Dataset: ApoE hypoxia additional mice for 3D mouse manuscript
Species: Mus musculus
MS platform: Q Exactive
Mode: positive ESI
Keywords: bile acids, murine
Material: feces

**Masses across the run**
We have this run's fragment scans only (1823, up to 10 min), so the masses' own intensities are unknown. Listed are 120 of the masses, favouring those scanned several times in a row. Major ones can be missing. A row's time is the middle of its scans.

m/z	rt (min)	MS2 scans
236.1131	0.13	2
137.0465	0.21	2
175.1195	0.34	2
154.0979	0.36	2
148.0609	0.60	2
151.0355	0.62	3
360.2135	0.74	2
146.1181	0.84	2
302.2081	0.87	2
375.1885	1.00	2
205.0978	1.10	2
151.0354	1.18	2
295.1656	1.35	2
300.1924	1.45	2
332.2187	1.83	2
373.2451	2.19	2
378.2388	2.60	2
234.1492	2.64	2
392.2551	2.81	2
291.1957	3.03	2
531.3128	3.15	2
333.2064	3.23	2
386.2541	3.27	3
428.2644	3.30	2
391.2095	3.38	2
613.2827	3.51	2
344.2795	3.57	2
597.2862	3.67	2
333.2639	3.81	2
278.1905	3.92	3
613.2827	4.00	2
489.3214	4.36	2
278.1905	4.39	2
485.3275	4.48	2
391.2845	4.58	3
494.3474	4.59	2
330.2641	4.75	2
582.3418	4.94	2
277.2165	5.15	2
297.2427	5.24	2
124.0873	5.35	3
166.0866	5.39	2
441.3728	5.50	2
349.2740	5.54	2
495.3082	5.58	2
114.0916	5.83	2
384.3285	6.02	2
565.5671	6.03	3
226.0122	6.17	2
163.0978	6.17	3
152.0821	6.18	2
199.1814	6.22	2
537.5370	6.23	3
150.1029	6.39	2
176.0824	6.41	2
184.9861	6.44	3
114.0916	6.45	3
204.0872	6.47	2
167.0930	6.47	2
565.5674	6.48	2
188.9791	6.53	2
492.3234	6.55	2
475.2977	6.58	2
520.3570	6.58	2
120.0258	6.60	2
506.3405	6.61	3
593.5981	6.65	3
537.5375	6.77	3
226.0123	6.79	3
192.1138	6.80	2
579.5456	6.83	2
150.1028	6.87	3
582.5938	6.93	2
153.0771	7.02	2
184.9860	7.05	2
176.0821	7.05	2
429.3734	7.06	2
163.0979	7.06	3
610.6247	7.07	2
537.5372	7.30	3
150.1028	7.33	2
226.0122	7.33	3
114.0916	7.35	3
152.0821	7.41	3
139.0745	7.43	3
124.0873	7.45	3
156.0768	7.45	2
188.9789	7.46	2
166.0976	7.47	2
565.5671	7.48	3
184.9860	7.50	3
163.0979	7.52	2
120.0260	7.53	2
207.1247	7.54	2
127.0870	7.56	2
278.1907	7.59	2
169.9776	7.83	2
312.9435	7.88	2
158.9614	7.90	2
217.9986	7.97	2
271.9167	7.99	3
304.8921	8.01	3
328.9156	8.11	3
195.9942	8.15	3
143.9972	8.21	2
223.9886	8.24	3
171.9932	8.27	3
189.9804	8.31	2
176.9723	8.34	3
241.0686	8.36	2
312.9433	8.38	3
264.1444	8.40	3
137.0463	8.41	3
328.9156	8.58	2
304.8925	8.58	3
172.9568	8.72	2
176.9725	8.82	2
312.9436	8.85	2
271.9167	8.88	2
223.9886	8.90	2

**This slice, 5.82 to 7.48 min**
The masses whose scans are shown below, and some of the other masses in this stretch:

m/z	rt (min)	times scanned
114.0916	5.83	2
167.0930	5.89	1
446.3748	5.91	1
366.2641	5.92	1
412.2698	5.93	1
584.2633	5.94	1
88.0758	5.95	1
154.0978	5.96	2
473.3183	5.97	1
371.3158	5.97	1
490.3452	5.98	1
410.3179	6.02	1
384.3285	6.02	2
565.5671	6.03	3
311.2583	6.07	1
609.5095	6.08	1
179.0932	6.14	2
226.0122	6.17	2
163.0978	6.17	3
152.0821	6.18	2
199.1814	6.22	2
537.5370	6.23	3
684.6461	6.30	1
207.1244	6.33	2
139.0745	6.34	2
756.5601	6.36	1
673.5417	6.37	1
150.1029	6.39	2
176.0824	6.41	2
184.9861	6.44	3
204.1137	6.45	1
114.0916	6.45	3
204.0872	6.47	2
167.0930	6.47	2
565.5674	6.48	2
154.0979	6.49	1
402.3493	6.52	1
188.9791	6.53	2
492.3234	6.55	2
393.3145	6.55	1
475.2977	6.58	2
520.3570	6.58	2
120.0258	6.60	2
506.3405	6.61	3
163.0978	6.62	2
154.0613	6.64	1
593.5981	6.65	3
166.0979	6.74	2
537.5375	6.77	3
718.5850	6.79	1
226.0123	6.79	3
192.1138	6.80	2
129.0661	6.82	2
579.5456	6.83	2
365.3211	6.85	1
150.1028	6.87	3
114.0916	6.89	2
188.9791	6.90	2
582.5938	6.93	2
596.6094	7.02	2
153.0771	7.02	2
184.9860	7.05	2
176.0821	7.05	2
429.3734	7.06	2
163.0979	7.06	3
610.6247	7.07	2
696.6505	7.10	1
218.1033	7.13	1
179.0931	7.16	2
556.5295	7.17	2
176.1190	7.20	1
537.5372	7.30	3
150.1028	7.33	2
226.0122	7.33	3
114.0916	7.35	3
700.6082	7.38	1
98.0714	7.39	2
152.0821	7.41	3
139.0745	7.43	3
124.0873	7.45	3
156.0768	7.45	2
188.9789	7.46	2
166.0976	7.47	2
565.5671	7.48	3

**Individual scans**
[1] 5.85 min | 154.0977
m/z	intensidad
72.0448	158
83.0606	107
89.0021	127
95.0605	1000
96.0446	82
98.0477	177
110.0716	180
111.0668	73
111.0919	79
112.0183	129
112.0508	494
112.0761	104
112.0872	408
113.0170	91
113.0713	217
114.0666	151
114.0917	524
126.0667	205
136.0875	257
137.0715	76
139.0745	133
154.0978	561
Composition C7H12N3O+; not identified further. Confidence 1.00.
Peak formulas, by exact mass: 72.0448 = C3H6NO+ (loss of C4H6N2); 83.0606 = C4H7N2+ (loss of C3H5NO); 95.0605 = C5H7N2+ (loss of C2H5NO); 96.0446 = C5H6NO+ (loss of C2H6N2); 110.0716 = C5H8N3+ (loss of C2H4O); 111.0919 = C6H11N2+ (loss of HNCO); 112.0508 = C4H6N3O+ (loss of C3H6); 112.0761 = C6H10NO+ (loss of CH2N2); 112.0872 = C5H10N3+ (loss of C2H2O); 113.0713 = C5H9N2O+ (loss of C2H3N); 114.0666 = C4H8N3O+ (loss of C3H4); 114.0917 = C6H12NO+ (loss of CN2); 126.0667 = C5H8N3O+ (loss of C2H4); 136.0875 = C7H10N3+ (loss of H2O); 137.0715 = C7H9N2O+ (loss of NH3); 139.0745 = C6H9N3O+•; 154.0978 = C7H12N3O+ (precursor)

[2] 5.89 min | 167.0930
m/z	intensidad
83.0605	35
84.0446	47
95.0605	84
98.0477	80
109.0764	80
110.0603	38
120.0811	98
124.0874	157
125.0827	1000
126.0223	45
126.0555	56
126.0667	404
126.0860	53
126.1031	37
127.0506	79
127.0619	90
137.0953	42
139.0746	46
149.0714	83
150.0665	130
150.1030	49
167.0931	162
Composition C7H11N4O+; not identified further. Confidence 0.96.
Peak formulas, by exact mass: 84.0446 = C4H6NO+ (loss of C3H5N3); 95.0605 = C5H7N2+ (loss of C2H4N2O); 109.0764 = C6H9N2+ (loss of CH2N2O); 124.0874 = C6H10N3+ (loss of HNCO); 125.0827 = C5H9N4+ (loss of C2H2O); 126.0667 = C5H8N3O+ (loss of C2H3N); 127.0619 = C4H7N4O+ (loss of C3H4); 150.0665 = C7H8N3O+ (loss of NH3); 167.0931 = C7H11N4O+ (precursor)

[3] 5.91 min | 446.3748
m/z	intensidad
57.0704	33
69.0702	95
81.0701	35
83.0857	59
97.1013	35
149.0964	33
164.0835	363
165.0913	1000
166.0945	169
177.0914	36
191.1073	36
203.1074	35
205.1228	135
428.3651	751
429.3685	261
C27H48N3O2+ fits the precursor's mass; [M+H]+ of C27H47N3O2. Structure not assigned.
Peak formulas, by exact mass: 69.0702 = C5H9+; 83.0857 = C6H11+; 164.0835 = C10H12O2+•; 165.0913 = C10H13O2+; 205.1228 = C13H17O2+; 428.3651 = C27H46N3O+ (loss of H2O)

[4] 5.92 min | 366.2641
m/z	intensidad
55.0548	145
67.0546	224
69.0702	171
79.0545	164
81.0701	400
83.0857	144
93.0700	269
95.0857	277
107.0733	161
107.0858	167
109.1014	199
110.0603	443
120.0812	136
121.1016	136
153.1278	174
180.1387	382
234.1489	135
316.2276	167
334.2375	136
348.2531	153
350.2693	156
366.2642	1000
Composition C21H36NO4+; not identified further. Confidence 1.00.
Peak formulas, by exact mass: 55.0548 = C4H7+; 67.0546 = C5H7+; 69.0702 = C5H9+; 79.0545 = C6H7+; 81.0701 = C6H9+; 83.0857 = C6H11+; 93.0700 = C7H9+; 95.0857 = C7H11+; 107.0733 = C7H9N+•; 107.0858 = C8H11+; 109.1014 = C8H13+; 110.0603 = C6H8NO+; 120.0812 = C8H10N+; 121.1016 = C9H13+; 153.1278 = C10H17O+; 180.1387 = C11H18NO+; 234.1489 = C14H20NO2+; 316.2276 = C20H30NO2+; 334.2375 = C20H32NO3+ (loss of CH4O); 348.2531 = C21H34NO3+ (loss of H2O); 366.2642 = C21H36NO4+ (precursor)

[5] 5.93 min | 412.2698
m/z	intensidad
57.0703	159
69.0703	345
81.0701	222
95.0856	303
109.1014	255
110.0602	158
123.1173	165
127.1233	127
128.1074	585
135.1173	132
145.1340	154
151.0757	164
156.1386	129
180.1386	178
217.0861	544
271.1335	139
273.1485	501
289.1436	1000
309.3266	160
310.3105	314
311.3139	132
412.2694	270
Low-mass fragments fit 156.1386 C9H18NO+, 145.1340 C7H17N2O+, 135.1173 C10H15+, 128.1074 C7H14NO+, 127.1233 C7H15N2+, 123.1173 C9H15+, 110.0602 C6H8NO+, 109.1014 C8H13+, 95.0856 C7H11+, 81.0701 C6H9+, 69.0703 C5H9+, 57.0703 C4H9+.

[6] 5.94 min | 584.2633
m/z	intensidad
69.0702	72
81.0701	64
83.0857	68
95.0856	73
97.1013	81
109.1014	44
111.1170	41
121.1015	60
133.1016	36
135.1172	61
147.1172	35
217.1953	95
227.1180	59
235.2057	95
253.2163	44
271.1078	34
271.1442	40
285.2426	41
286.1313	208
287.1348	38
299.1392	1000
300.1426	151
Low-mass fragments fit 135.1172 C10H15+, 121.1015 C9H13+, 97.1013 C7H13+, 95.0856 C7H11+, 83.0857 C6H11+, 81.0701 C6H9+, 69.0702 C5H9+.

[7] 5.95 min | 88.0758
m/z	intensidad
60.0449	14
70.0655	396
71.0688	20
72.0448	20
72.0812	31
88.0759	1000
Ion C4H10NO+, likely [M+H]+ of C4H9NO; structure open. Confidence 0.99.
Ranked candidates for C4H9NO [M+H]+: 10% 4-Aminobutanal, NCCCC=O; 90% not listed
Peak formulas, by exact mass: 70.0655 = C4H8N+ (loss of H2O); 72.0448 = C3H6NO+ (loss of CH4); 88.0759 = C4H10NO+ (precursor)

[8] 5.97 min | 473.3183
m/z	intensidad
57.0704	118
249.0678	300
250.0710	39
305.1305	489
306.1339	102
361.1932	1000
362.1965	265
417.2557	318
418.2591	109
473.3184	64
Ion C29H46O3P+, likely [M+H]+ of C29H45O3P; structure open. Confidence 0.94. Likely class: Benzene and substituted derivatives.
Ranked candidates for C29H45O3P [M+H]+: 25% CC(C)(C)c1ccc(OP(C)(=O)Oc2ccc(C(C)(C)C)cc2C(C)(C)C)c(C(C)(C)C)c1; 14% bis(2,4-ditert-butylphenyl) methyl phosphite, COP(Oc1ccc(C(C)(C)C)cc1C(C)(C)C)Oc1ccc(C(C)(C)C)cc1C(C)(C)C; 11% Cc1cc(C(C)(C)C)c(OP(O)Oc2ccc(C(C)(C)C)cc2C(C)(C)C)c(C(C)(C)C)c1; 50% not listed
Peak formulas, by exact mass: 57.0704 = C4H9+; 249.0678 = C13H14O3P+; 305.1305 = C17H22O3P+; 361.1932 = C21H30O3P+; 417.2557 = C25H38O3P+ (loss of C4H8); 473.3184 = C29H46O3P+ (precursor)

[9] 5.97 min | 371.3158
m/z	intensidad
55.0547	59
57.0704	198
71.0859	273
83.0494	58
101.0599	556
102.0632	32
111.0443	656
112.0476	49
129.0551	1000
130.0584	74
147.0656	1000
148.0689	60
[M+H]+, C22H42O4, CCCCC(CC)COC(=O)CCCCC(=O)OCC(CC)CCCC, Di(2-ethylhexyl) adipate [level 2]. Compound class: Lipids and lipid-like molecules / Fatty Acyls.
Peak formulas, by exact mass: 55.0547 = C4H7+; 57.0704 = C4H9+ (piece *CCCC); 71.0859 = C5H11+; 83.0494 = C5H7O+; 101.0599 = C5H9O2+; 111.0443 = C6H7O2+; 129.0551 = C6H9O3+; 147.0656 = C6H11O4+

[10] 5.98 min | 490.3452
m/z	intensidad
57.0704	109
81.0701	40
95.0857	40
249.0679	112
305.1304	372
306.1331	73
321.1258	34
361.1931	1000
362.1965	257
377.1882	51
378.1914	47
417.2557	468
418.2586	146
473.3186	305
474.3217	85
Comes out with scan 8, and the two masses fit one molecule, C29H45O3P, as [M+H]+ there and [M+NH4]+ here. So this ion is probably C29H49NO3P+.
Peak formulas, by exact mass: 57.0704 = C4H9+; 249.0679 = C13H14O3P+; 305.1304 = C17H22O3P+; 361.1931 = C21H30O3P+; 417.2557 = C25H38O3P+ (loss of C4H11N); 473.3186 = C29H46O3P+ (loss of NH3)

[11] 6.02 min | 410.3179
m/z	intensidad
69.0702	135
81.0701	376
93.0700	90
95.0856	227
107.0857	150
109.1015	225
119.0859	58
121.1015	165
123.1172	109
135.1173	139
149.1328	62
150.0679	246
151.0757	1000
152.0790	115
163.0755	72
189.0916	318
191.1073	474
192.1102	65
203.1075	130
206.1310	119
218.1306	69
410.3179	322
Formula only (level 4): ion C28H42O2+; adduct uncertain.
Peak formulas, by exact mass: 69.0702 = C5H9+; 81.0701 = C6H9+; 93.0700 = C7H9+; 95.0856 = C7H11+; 107.0857 = C8H11+; 109.1015 = C8H13+; 119.0859 = C9H11+; 121.1015 = C9H13+; 123.1172 = C9H15+; 135.1173 = C10H15+; 149.1328 = C11H17+; 150.0679 = C9H10O2+•; 151.0757 = C9H11O2+; 163.0755 = C10H11O2+; 189.0916 = C12H13O2+; 191.1073 = C12H15O2+; 203.1075 = C13H15O2+; 206.1310 = C13H18O2+•; 410.3179 = C28H42O2+ (precursor)

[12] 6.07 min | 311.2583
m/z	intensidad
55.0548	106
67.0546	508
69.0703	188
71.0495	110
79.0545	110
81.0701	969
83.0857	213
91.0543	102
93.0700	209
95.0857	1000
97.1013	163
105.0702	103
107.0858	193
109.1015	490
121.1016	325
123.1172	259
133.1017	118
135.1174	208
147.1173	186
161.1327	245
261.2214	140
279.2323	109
Composition C19H35O3+; not identified further. Confidence 1.00. Likely class: Fatty Acyls.
Peak formulas, by exact mass: 55.0548 = C4H7+; 67.0546 = C5H7+; 69.0703 = C5H9+; 71.0495 = C4H7O+; 79.0545 = C6H7+; 81.0701 = C6H9+; 83.0857 = C6H11+; 91.0543 = C7H7+; 93.0700 = C7H9+; 95.0857 = C7H11+; 97.1013 = C7H13+; 105.0702 = C8H9+; 107.0858 = C8H11+; 109.1015 = C8H13+; 121.1016 = C9H13+; 123.1172 = C9H15+; 133.1017 = C10H13+; 135.1174 = C10H15+; 147.1173 = C11H15+; 161.1327 = C12H17+; 261.2214 = C18H29O+; 279.2323 = C18H31O2+ (loss of CH4O)

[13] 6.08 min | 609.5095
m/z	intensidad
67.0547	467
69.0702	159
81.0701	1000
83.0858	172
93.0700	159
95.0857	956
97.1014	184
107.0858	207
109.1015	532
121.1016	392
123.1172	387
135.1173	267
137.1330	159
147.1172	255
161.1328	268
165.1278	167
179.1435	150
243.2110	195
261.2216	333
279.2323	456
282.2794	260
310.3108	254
Tentative composition C37H69O6+. Confidence 0.74.
Peak formulas, by exact mass: 67.0547 = C5H7+; 69.0702 = C5H9+; 81.0701 = C6H9+; 83.0858 = C6H11+; 93.0700 = C7H9+; 95.0857 = C7H11+; 97.1014 = C7H13+; 107.0858 = C8H11+; 109.1015 = C8H13+; 121.1016 = C9H13+; 123.1172 = C9H15+; 135.1173 = C10H15+; 137.1330 = C10H17+; 147.1172 = C11H15+; 161.1328 = C12H17+; 165.1278 = C11H17O+; 179.1435 = C12H19O+; 243.2110 = C18H27+; 261.2216 = C18H29O+; 279.2323 = C18H31O2+

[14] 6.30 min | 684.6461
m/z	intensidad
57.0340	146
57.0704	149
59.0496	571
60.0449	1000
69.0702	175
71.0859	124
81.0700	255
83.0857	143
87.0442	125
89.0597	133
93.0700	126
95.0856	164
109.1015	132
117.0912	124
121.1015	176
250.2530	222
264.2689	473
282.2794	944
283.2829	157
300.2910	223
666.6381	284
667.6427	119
Precursor loses H2O to 666.6381. Low-mass fragments fit 121.1015 C9H13+, 117.0912 C6H13O2+, 109.1015 C8H13+, 95.0856 C7H11+, 93.0700 C7H9+, 89.0597 C4H9O2+, 87.0442 C4H7O2+, 83.0857 C6H11+, 81.0700 C6H9+, 71.0859 C5H11+, 69.0702 C5H9+, 60.0449 C2H6NO+, 59.0496 C3H7O+, 57.0704 C4H9+, 57.0340 C3H5O+.

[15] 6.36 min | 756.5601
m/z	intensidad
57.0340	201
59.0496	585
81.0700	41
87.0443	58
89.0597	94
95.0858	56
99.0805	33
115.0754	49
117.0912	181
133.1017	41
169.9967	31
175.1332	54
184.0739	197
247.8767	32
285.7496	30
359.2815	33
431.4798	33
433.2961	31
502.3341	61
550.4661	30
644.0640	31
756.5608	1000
Low-mass fragments fit 133.1017 C10H13+, 117.0912 C6H13O2+, 115.0754 C6H11O2+, 99.0805 C6H11O+, 95.0858 C7H11+, 89.0597 C4H9O2+, 87.0443 C4H7O2+, 81.0700 C6H9+, 59.0496 C3H7O+, 57.0340 C3H5O+.

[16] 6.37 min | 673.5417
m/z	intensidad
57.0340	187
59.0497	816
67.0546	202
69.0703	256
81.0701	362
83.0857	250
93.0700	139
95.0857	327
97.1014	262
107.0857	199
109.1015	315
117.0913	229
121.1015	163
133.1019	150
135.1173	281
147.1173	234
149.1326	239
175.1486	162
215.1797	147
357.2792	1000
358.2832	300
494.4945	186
Ion C42H73O6+, likely [M+H]+ of C42H72O6; structure open. Confidence 0.71.
Peak formulas, by exact mass: 57.0340 = C3H5O+; 59.0497 = C3H7O+; 67.0546 = C5H7+; 69.0703 = C5H9+; 81.0701 = C6H9+; 83.0857 = C6H11+; 93.0700 = C7H9+; 95.0857 = C7H11+; 97.1014 = C7H13+; 107.0857 = C8H11+; 109.1015 = C8H13+; 117.0913 = C6H13O2+; 121.1015 = C9H13+; 133.1019 = C10H13+; 135.1173 = C10H15+; 147.1173 = C11H15+; 149.1326 = C11H17+; 175.1486 = C13H19+; 215.1797 = C16H23+; 357.2792 = C24H37O2+

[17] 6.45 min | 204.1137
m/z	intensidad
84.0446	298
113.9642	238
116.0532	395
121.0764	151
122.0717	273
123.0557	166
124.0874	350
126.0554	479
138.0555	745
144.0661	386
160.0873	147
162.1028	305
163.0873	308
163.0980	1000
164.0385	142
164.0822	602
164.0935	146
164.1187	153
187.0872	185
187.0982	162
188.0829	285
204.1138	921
Tentative composition C11H14N3O+. The call may need more than this one scan.

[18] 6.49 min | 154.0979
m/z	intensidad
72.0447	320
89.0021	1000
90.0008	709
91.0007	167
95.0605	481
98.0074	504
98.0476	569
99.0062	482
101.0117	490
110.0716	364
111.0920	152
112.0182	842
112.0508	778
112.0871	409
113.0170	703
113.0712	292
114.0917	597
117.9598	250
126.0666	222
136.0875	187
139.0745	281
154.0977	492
Composition C7H12N3O+; not identified further. Some main peaks are unassigned, so the spectrum may be mixed.

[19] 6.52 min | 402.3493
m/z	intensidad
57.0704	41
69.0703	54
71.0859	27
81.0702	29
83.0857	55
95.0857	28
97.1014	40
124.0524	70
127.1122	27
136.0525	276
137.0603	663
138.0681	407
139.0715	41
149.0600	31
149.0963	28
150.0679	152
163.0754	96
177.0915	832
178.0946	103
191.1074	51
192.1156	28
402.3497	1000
Low-mass fragments fit 137.0603 C8H9O2+, 83.0857 C6H11+, 69.0703 C5H9+.

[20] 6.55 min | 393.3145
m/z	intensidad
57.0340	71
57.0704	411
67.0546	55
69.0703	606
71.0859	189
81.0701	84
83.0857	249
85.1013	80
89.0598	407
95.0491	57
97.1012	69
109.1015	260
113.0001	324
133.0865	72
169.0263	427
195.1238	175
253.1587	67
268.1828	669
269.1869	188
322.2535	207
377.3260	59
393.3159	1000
Tentative composition C28H41O+. Confidence 0.70.
Peak formulas, by exact mass: 57.0340 = C3H5O+; 57.0704 = C4H9+; 67.0546 = C5H7+; 69.0703 = C5H9+; 71.0859 = C5H11+; 81.0701 = C6H9+; 83.0857 = C6H11+; 85.1013 = C6H13+; 95.0491 = C6H7O+; 97.1012 = C7H13+; 109.1015 = C8H13+; 253.1587 = C18H21O+; 268.1828 = C19H24O+•; 393.3159 = C28H41O+ (precursor)

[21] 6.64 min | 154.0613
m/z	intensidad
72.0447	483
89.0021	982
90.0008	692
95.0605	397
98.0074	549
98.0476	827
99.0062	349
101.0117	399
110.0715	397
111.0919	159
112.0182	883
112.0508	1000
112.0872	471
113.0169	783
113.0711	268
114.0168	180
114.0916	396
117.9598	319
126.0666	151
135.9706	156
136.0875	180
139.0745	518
Tentative composition C6H8N3O2+. Some main peaks are unassigned, so the spectrum may be mixed.

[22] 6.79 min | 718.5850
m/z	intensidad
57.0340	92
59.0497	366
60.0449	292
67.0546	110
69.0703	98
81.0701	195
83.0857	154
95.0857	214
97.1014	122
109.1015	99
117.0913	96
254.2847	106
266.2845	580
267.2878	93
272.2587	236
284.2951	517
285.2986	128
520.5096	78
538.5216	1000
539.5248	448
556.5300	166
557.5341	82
A weak lead: HexCer 34:0;O3, C40H79NO9, [M+H]+. Confidence 0.52.
Peak formulas, by exact mass: 57.0340 = C3H5O+; 59.0497 = C3H7O+; 60.0449 = C2H6NO+; 67.0546 = C5H7+; 69.0703 = C5H9+; 81.0701 = C6H9+; 83.0857 = C6H11+; 95.0857 = C7H11+; 97.1014 = C7H13+; 109.1015 = C8H13+; 117.0913 = C6H13O2+; 254.2847 = C17H36N+; 266.2845 = C18H36N+; 272.2587 = C16H34NO2+; 284.2951 = C18H38NO+; 520.5096 = C34H66NO2+; 538.5216 = C34H68NO3+; 556.5300 = C34H70NO4+

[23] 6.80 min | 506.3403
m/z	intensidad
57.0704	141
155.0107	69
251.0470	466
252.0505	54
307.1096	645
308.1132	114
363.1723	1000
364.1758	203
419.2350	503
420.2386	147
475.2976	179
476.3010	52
Precursor loses CH5N to 475.2976. Low-mass fragments fit 57.0704 C4H9+.

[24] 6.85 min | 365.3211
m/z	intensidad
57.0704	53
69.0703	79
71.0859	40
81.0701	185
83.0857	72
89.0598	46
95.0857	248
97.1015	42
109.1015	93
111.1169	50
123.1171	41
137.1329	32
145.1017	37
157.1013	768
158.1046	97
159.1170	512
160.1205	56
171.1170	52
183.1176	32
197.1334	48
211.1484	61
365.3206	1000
Tentative composition C27H41+. Confidence 0.78.
Peak formulas, by exact mass: 57.0704 = C4H9+; 69.0703 = C5H9+; 71.0859 = C5H11+; 81.0701 = C6H9+; 83.0857 = C6H11+; 95.0857 = C7H11+; 97.1015 = C7H13+; 109.1015 = C8H13+; 111.1169 = C8H15+; 123.1171 = C9H15+; 137.1329 = C10H17+; 145.1017 = C11H13+; 157.1013 = C12H13+; 159.1170 = C12H15+; 171.1170 = C13H15+; 183.1176 = C14H15+; 197.1334 = C15H17+; 211.1484 = C16H19+; 365.3206 = C27H41+ (precursor)

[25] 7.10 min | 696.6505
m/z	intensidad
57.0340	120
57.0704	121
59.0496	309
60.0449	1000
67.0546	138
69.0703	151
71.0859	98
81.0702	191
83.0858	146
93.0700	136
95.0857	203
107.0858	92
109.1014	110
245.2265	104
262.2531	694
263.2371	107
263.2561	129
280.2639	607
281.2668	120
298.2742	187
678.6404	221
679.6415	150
Ion C43H86NO5+, likely [M+H]+ of C43H85NO5; structure open. Confidence 0.85.
Peak formulas, by exact mass: 57.0340 = C3H5O+; 57.0704 = C4H9+; 59.0496 = C3H7O+; 60.0449 = C2H6NO+; 67.0546 = C5H7+; 69.0703 = C5H9+; 71.0859 = C5H11+; 81.0702 = C6H9+; 83.0858 = C6H11+; 93.0700 = C7H9+; 95.0857 = C7H11+; 107.0858 = C8H11+; 109.1014 = C8H13+; 245.2265 = C18H29+; 262.2531 = C18H32N+; 263.2371 = C18H31O+; 280.2639 = C18H34NO+; 298.2742 = C18H36NO2+; 678.6404 = C43H84NO4+ (loss of H2O)

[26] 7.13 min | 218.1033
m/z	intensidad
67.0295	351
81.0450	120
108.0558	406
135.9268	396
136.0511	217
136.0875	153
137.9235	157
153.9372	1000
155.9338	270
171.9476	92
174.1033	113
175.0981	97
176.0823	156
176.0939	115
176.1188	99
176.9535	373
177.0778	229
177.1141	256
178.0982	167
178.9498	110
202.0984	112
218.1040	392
Precursor loses C2H2O to 176.0939. Low-mass fragments fit 174.1033 C10H12N3+, 136.0875 C7H10N3+, 108.0558 C5H6N3+, 81.0450 C4H5N2+, 67.0295 C3H3N2+.

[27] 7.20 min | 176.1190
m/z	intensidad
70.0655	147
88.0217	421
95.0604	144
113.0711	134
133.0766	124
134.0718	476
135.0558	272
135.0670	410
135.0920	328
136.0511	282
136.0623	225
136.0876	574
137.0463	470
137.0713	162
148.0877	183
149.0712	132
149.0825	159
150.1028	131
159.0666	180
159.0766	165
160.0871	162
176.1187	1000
Tentative composition C10H14N3+. The call may need more than this one scan.

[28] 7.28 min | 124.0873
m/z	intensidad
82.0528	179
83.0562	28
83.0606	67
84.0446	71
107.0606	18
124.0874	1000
Tentative composition C6H10N3+. Confidence 0.86.
Peak formulas, by exact mass: 83.0606 = C4H7N2+ (loss of C2H3N); 107.0606 = C6H7N2+ (loss of NH3); 124.0874 = C6H10N3+ (precursor)

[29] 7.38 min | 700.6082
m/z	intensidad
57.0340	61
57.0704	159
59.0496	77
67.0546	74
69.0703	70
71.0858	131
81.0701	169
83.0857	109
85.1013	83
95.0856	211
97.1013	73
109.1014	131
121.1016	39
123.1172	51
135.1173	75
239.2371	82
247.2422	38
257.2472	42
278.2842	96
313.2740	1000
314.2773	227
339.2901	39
Ion C41H82NO7+, likely [M+NH4]+ of C41H78O7; structure open. Confidence 0.74.
Peak formulas, by exact mass: 57.0340 = C3H5O+; 57.0704 = C4H9+; 59.0496 = C3H7O+; 67.0546 = C5H7+; 69.0703 = C5H9+; 71.0858 = C5H11+; 81.0701 = C6H9+; 83.0857 = C6H11+; 85.1013 = C6H13+; 95.0856 = C7H11+; 97.1013 = C7H13+; 109.1014 = C8H13+; 123.1172 = C9H15+; 135.1173 = C10H15+; 239.2371 = C16H31O+; 257.2472 = C16H33O2+; 278.2842 = C19H36N+; 313.2740 = C19H37O3+

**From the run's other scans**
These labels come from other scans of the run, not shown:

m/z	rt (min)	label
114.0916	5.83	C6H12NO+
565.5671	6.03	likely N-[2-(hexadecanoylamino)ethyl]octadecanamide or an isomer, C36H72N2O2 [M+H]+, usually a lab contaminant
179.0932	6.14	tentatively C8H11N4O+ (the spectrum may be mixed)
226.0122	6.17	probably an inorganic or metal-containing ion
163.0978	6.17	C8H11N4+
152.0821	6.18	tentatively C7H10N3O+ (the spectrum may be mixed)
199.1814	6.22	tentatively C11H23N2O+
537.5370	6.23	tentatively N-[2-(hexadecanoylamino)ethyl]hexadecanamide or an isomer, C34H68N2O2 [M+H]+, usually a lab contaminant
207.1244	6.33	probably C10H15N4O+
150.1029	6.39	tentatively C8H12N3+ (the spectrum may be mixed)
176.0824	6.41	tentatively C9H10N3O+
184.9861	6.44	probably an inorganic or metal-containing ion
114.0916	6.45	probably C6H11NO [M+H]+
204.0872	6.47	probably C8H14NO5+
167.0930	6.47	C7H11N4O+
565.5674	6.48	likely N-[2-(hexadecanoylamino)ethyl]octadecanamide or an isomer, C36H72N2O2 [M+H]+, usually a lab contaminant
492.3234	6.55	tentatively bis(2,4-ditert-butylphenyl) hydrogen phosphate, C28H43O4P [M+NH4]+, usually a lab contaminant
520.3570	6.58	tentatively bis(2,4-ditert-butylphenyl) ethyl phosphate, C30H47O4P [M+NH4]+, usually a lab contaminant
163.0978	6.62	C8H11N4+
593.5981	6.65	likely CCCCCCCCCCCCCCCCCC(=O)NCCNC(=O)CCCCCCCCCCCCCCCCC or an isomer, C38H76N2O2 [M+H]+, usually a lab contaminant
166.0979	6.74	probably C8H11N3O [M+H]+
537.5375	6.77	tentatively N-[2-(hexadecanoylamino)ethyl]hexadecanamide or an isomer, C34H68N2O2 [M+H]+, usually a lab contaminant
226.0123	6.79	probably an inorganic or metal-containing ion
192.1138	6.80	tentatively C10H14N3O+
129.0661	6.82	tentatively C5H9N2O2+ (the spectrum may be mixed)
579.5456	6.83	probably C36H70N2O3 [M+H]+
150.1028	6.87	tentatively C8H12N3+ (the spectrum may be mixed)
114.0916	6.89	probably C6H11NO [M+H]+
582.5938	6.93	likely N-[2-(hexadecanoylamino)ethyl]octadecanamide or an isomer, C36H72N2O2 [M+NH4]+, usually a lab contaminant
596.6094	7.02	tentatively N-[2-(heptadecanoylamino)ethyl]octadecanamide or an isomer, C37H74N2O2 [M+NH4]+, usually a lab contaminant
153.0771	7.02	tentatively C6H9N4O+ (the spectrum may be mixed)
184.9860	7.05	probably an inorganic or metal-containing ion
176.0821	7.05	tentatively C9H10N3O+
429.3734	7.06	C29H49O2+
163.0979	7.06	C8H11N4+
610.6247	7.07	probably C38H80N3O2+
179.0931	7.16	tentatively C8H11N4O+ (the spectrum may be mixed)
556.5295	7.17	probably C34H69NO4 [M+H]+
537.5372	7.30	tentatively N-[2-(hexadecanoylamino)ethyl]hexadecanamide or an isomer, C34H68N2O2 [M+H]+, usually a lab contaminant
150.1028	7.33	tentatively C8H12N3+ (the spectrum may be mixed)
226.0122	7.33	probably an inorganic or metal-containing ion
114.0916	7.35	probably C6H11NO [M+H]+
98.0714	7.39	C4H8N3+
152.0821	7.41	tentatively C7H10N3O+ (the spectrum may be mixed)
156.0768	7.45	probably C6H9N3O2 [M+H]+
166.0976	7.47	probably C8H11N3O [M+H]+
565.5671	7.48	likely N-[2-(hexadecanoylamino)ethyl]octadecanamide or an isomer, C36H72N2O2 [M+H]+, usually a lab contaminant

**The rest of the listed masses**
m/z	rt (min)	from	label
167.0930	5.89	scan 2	C7H11N4O+
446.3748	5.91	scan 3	probably C27H47N3O2 [M+H]+
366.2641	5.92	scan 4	C21H36NO4+
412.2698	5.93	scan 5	not assigned
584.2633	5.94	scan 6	not assigned
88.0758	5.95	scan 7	probably C4H9NO [M+H]+
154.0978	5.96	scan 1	C7H12N3O+
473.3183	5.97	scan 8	probably C29H45O3P [M+H]+
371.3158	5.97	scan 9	putatively Di(2-ethylhexyl) adipate, C22H42O4 [M+H]+, usually a lab contaminant
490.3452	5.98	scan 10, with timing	probably [M+NH4]+ of the molecule that gives 473.3183 (C29H45O3P)
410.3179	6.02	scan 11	C28H42O2+
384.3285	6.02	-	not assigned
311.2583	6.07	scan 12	C19H35O3+
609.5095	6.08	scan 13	tentatively C37H69O6+
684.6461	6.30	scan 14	not assigned
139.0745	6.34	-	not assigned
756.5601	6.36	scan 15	not assigned
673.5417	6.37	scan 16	probably C42H72O6 [M+H]+
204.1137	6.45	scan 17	tentatively C11H14N3O+
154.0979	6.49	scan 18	probably C7H12N3O+ (the spectrum may be mixed)
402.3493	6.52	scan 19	not assigned
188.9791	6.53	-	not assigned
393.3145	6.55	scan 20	tentatively C28H41O+
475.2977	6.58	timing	probably [M+H]+ of the molecule that gives 492.3234 (C28H43O4P), usually a lab contaminant
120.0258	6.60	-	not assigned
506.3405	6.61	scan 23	not assigned
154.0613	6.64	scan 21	tentatively C6H8N3O2+ (the spectrum may be mixed)
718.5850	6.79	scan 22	tentatively HexCer 34:0;O3, C40H79NO9 [M+H]+
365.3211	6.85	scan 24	tentatively C27H41+
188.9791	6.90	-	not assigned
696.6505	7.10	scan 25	probably C43H85NO5 [M+H]+
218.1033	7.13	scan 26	not assigned
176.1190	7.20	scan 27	tentatively C10H14N3+
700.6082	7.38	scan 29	probably C41H78O7 [M+NH4]+
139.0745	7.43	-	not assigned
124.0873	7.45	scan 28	tentatively C6H10N3+
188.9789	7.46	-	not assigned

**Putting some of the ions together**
- At 5.97 min, 2 masses probably come from one molecule, C29H45O3P: 473.3183 [M+H]+ and 490.3452 [M+NH4]+.
- At 6.55 min, 2 masses probably come from one molecule, tentatively bis(2,4-ditert-butylphenyl) hydrogen phosphate (C28H43O4P), usually a lab contaminant: 492.3234 [M+NH4]+ and 475.2977 [M+H]+.